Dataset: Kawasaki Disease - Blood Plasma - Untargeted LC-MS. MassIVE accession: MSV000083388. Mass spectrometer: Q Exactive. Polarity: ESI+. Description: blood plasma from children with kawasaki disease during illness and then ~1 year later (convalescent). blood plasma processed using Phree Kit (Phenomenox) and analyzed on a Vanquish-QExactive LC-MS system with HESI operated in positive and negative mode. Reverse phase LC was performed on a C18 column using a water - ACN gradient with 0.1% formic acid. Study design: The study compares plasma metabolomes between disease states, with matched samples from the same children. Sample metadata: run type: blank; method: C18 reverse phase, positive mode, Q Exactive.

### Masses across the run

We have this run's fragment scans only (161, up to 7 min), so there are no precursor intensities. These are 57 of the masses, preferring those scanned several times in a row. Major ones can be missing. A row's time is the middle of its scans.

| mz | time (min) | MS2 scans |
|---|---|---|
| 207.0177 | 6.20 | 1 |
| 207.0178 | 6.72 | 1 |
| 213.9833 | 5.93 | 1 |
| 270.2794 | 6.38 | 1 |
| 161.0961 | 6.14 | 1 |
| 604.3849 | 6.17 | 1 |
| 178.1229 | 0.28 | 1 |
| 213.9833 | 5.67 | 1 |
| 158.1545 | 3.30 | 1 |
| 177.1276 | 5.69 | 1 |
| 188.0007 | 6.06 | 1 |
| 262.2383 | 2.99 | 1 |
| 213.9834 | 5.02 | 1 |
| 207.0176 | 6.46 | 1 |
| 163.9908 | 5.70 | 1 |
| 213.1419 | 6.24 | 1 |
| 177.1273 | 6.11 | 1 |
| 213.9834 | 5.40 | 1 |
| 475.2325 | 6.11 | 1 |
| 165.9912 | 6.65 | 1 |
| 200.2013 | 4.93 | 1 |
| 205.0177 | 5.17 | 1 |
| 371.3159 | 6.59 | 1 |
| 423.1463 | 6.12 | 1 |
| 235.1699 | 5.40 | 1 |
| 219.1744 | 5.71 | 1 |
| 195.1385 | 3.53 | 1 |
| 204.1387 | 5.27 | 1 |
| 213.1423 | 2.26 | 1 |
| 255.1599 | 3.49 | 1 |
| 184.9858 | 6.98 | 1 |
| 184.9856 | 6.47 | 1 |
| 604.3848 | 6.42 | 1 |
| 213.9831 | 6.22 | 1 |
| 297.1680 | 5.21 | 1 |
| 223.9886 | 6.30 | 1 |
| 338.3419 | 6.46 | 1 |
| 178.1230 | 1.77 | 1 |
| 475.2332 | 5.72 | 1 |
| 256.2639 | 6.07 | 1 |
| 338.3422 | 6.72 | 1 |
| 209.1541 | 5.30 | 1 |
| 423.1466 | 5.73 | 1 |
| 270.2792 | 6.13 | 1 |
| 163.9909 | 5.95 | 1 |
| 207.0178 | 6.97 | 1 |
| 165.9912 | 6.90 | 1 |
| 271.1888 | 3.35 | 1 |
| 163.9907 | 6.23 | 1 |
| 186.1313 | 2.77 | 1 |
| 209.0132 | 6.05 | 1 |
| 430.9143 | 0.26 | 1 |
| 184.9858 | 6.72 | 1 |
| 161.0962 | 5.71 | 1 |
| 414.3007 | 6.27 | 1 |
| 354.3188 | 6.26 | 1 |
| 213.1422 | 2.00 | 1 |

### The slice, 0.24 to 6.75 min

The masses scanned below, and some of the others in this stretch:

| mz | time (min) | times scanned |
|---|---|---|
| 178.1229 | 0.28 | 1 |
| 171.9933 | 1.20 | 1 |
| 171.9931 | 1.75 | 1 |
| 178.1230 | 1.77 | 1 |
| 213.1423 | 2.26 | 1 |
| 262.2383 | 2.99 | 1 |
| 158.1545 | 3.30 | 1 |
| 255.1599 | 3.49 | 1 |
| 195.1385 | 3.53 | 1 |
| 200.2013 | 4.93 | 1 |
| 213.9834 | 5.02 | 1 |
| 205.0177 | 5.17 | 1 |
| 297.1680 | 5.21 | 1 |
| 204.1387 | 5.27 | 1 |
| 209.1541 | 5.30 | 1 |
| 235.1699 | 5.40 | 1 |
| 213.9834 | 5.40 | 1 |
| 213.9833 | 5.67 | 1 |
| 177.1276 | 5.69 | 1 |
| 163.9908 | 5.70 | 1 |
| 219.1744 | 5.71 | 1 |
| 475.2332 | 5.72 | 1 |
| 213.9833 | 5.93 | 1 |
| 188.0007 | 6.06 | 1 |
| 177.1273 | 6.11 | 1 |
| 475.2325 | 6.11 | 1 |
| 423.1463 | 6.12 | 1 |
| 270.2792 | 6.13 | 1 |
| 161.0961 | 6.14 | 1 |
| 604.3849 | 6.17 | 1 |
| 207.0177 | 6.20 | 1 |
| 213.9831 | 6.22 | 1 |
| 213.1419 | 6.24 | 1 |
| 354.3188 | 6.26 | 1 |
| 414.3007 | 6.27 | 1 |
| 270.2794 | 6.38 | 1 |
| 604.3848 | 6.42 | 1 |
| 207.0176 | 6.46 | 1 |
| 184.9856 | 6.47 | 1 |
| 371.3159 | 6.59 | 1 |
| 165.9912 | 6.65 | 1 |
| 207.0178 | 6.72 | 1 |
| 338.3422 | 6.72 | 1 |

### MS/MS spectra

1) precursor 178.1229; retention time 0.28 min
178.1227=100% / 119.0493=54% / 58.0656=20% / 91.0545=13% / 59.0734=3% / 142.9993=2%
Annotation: Composition C11H16NO+; not identified further. Confidence 1.00.
Peak formulas, by exact mass: m/z 58.0656 C3H8N+; m/z 91.0545 C7H7+ (loss of C4H9NO); m/z 119.0493 C8H7O+ (loss of C3H9N); m/z 178.1227 precursor
Structure candidates for C11H16NO [M]+, most likely first: (3-formylphenyl)methyl-trimethylazanium, C[N+](C)(C)Cc1cccc(C=O)c1 18%; (2-formylphenyl)methyl-trimethylazanium, C[N+](C)(C)Cc1ccccc1C=O 18%; trimethyl(phenacyl)azanium, C[N+](C)(C)CC(=O)c1ccccc1 16%; (4-formylphenyl)methyl-trimethylazanium, C[N+](C)(C)Cc1ccc(C=O)cc1 4%; other 44%

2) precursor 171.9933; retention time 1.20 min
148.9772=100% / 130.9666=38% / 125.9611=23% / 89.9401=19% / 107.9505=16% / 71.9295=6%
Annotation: Likely inorganic or metal-containing ion. Confidence 0.80.

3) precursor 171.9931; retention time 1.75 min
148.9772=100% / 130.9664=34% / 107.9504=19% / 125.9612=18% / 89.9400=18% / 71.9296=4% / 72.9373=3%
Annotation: Likely inorganic or metal-containing ion. Confidence 0.80.

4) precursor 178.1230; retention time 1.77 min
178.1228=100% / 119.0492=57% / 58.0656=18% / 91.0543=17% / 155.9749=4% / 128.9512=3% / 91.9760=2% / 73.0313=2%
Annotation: Composition C11H16NO+; not identified further. Confidence 1.00.
Peak formulas, by exact mass: m/z 58.0656 C3H8N+; m/z 91.0543 C7H7+ (loss of C4H9NO); m/z 119.0492 C8H7O+ (loss of C3H9N); m/z 178.1228 precursor
Structure candidates for C11H16NO [M]+, most likely first: (3-formylphenyl)methyl-trimethylazanium, C[N+](C)(C)Cc1cccc(C=O)c1 20%; (2-formylphenyl)methyl-trimethylazanium, C[N+](C)(C)Cc1ccccc1C=O 20%; trimethyl(phenacyl)azanium, C[N+](C)(C)CC(=O)c1ccccc1 16%; (4-formylphenyl)methyl-trimethylazanium, C[N+](C)(C)Cc1ccc(C=O)cc1 4%; other 40%

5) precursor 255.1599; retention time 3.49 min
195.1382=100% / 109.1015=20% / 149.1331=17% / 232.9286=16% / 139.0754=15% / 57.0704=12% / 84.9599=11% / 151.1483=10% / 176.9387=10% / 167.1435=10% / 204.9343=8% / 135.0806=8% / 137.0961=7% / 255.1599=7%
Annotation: Ion C14H23O4+, likely [M+H]+ of C14H22O4; structure open. Confidence 0.90.
Peak formulas, by exact mass: m/z 57.0704 C4H9+; m/z 109.1015 C8H13+; m/z 135.0806 C9H11O+; m/z 137.0961 C9H13O+; m/z 139.0754 C8H11O2+; m/z 149.1331 C11H17+; m/z 151.1483 C11H19+; m/z 167.1435 C11H19O+ (loss of C3H4O3); m/z 195.1382 C12H19O2+ (loss of C2H4O2); m/z 255.1599 precursor

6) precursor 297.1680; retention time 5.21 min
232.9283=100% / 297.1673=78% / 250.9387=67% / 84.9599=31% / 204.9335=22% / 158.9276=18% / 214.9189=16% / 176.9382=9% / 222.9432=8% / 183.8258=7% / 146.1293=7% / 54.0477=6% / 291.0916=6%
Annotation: Likely inorganic or metal-containing ion. Confidence 0.80.

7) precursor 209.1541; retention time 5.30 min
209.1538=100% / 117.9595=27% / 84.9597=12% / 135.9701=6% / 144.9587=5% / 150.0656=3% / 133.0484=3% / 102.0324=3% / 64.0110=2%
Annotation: Likely inorganic or metal-containing ion. Confidence 0.80.

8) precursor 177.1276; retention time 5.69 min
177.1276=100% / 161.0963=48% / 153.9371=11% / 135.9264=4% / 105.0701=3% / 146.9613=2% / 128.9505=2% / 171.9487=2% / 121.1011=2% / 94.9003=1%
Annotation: Best ion formula, uncertain: C12H17O+. This ion alone may not settle the call. Confidence 0.78.
Peak formulas, by exact mass: m/z 105.0701 C8H9+ (loss of C4H8O); m/z 161.0963 C11H13O+ (loss of CH4); m/z 177.1276 precursor

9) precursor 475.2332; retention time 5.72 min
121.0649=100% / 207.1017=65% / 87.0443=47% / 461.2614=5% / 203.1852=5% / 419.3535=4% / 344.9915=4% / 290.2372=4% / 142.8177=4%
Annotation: Best ion formula, uncertain: C26H35O8+. Confidence 0.65.
Peak formulas, by exact mass: m/z 87.0443 C4H7O2+; m/z 121.0649 C8H9O+; m/z 207.1017 C12H15O3+
Structure candidates for C26H34O8 [M+H]+, most likely first: Cc1cc(CCC(=O)OCCOCCOCCOC(=O)CCc2ccc(O)c(C)c2)ccc1O 23%; COc1ccc(CCC(=O)OCCOCCOCCOC(=O)CCc2ccc(OC)cc2)cc1 (in silico) 5%; other 72%

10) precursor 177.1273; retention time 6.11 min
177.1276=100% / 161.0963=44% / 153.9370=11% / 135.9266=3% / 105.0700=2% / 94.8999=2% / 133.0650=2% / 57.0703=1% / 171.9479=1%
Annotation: Composition C12H17O+; not identified further. May be an in-source fragment. Confidence 0.95.
Peak formulas, by exact mass: m/z 105.0700 C8H9+ (loss of C4H8O); m/z 133.0650 C9H9O+ (loss of C3H8); m/z 161.0963 C11H13O+ (loss of CH4); m/z 177.1276 precursor

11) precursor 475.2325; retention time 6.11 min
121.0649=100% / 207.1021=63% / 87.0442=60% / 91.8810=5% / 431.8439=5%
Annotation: Best ion formula, uncertain: C26H35O8+. Confidence 0.65.
Peak formulas, by exact mass: m/z 87.0442 C4H7O2+; m/z 121.0649 C8H9O+; m/z 207.1021 C12H15O3+
Structure candidates for C26H34O8 [M+H]+, most likely first: Cc1cc(CCC(=O)OCCOCCOCCOC(=O)CCc2ccc(O)c(C)c2)ccc1O 23%; COc1ccc(CCC(=O)OCCOCCOCCOC(=O)CCc2ccc(OC)cc2)cc1 (in silico) 5%; other 72%

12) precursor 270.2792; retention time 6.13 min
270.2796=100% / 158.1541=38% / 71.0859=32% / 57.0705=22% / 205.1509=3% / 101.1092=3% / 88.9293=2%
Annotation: Ion C17H36NO+, likely [M+H]+ of C17H35NO; structure open. Confidence 0.97.
Peak formulas, by exact mass: m/z 57.0705 C4H9+; m/z 71.0859 C5H11+; m/z 158.1541 C9H20NO+; m/z 270.2796 precursor
Structure candidates for C17H35NO [M+H]+, most likely first: N,N-bis(2-ethylhexyl)formamide, CCCCC(CC)CN(C=O)CC(CC)CCCC 28%; N,N-dioctylformamide, CCCCCCCCN(C=O)CCCCCCCC 6%; N-octylnonanamide, CCCCCCCCNC(=O)CCCCCCCC 4%; other 62%

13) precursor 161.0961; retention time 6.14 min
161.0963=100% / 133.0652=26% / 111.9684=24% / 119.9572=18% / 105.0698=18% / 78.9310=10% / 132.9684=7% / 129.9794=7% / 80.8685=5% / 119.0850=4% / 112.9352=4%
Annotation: Composition C11H13O+; not identified further.

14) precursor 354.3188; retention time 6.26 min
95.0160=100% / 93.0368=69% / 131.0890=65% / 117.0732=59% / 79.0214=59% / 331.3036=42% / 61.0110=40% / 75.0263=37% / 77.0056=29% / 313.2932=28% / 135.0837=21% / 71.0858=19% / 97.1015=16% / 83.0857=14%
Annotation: No annotation.

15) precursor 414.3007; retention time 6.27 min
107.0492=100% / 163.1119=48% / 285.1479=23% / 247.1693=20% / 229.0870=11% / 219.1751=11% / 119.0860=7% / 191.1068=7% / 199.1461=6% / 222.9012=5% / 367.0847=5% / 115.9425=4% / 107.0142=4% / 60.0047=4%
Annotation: Ion C26H40NO3+, likely [M+NH4]+ of C26H36O3; structure open. Confidence 0.91.
Peak formulas, by exact mass: m/z 107.0492 C7H7O+; m/z 119.0860 C9H11+; m/z 163.1119 C11H15O+; m/z 191.1068 C12H15O2+; m/z 219.1751 C15H23O+; m/z 229.0870 C14H13O3+; m/z 247.1693 C16H23O2+; m/z 285.1479 C18H21O3+

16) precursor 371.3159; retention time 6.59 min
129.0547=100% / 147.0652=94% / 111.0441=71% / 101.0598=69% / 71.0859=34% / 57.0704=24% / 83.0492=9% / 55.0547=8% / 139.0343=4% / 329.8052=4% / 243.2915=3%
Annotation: Neutral formula C22H42O4 ([M+H]+); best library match Di(2-ethylhexyl) adipate, SMILES CCCCC(CC)COC(=O)CCCCC(=O)OCC(CC)CCCC.
Peak formulas, by exact mass: m/z 55.0547 C4H7+; m/z 57.0704 C4H9+ (piece *CCCC); m/z 71.0859 C5H11+; m/z 83.0492 C5H7O+; m/z 101.0598 C5H9O2+; m/z 111.0441 C6H7O2+; m/z 129.0547 C6H9O3+; m/z 147.0652 C6H11O4+

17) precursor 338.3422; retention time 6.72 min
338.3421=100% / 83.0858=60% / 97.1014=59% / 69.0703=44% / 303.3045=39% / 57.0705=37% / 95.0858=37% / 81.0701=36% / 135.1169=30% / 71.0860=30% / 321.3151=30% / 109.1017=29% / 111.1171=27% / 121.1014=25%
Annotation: [M+H]+ of FA 22:1 amide, C22H43NO; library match, given at the level the spectrum supports.
Peak formulas, by exact mass: m/z 57.0705 C4H9+; m/z 69.0703 C5H9+; m/z 71.0860 C5H11+; m/z 81.0701 C6H9+; m/z 83.0858 C6H11+; m/z 95.0858 C7H11+; m/z 97.1014 C7H13+; m/z 109.1017 C8H13+; m/z 111.1171 C8H15+; m/z 121.1014 C9H13+; m/z 135.1169 C10H15+; m/z 303.3045 C22H39+ (loss of H2O + NH3); m/z 321.3151 C22H41O+ (loss of NH3); m/z 338.3421 precursor

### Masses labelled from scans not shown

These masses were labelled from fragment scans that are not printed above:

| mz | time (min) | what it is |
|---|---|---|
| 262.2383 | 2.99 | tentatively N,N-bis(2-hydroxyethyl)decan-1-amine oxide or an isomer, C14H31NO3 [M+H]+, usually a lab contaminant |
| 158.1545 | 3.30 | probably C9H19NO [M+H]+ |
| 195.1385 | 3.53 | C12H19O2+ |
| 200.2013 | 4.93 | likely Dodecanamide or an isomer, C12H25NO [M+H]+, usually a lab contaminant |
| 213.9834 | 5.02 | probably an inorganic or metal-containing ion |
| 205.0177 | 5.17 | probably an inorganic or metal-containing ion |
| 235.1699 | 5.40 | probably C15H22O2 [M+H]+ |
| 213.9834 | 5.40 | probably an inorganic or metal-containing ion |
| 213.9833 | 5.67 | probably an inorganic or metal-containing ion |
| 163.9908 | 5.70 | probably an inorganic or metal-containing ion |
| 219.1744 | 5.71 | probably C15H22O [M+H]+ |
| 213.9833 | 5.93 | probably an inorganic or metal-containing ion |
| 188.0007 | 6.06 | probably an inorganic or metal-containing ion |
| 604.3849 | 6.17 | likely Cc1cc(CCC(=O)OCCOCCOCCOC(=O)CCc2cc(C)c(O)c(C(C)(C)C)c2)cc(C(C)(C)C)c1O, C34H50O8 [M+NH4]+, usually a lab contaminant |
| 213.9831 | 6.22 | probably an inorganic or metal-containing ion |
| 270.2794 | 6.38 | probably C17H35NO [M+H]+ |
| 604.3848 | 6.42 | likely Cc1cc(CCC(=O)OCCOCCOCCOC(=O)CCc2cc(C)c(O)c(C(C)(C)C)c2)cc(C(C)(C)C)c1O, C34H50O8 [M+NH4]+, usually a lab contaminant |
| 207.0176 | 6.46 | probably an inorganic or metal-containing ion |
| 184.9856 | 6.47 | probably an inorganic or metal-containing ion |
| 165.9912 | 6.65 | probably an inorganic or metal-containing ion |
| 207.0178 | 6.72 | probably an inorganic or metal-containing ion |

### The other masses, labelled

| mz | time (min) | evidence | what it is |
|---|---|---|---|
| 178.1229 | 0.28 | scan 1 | C11H16NO+ |
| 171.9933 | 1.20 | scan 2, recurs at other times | probably an inorganic or metal-containing ion (perhaps background, or a peak's tail) |
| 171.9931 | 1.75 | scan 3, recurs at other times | probably an inorganic or metal-containing ion (perhaps background, or a peak's tail) |
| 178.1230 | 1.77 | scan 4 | C11H16NO+ |
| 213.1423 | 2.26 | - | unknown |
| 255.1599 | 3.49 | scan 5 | probably C14H22O4 [M+H]+ |
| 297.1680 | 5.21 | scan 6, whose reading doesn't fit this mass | unknown |
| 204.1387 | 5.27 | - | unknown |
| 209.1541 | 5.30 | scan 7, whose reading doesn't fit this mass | unknown |
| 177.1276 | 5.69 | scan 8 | tentatively C12H17O+ |
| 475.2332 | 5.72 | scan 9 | tentatively C26H35O8+ |
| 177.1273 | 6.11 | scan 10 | probably C12H17O+ |
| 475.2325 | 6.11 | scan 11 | tentatively C26H35O8+ |
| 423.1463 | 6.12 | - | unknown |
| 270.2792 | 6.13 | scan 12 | probably C17H35NO [M+H]+ |
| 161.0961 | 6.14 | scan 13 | probably C11H13O+ |
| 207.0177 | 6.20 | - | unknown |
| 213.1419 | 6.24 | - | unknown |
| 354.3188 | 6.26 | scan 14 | unknown |
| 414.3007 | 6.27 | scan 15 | probably C26H36O3 [M+NH4]+ |
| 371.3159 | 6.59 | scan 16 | putatively Di(2-ethylhexyl) adipate, C22H42O4 [M+H]+, usually a lab contaminant |
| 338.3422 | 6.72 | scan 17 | putatively FA 22:1 amide, C22H43NO [M+H]+, usually a lab contaminant |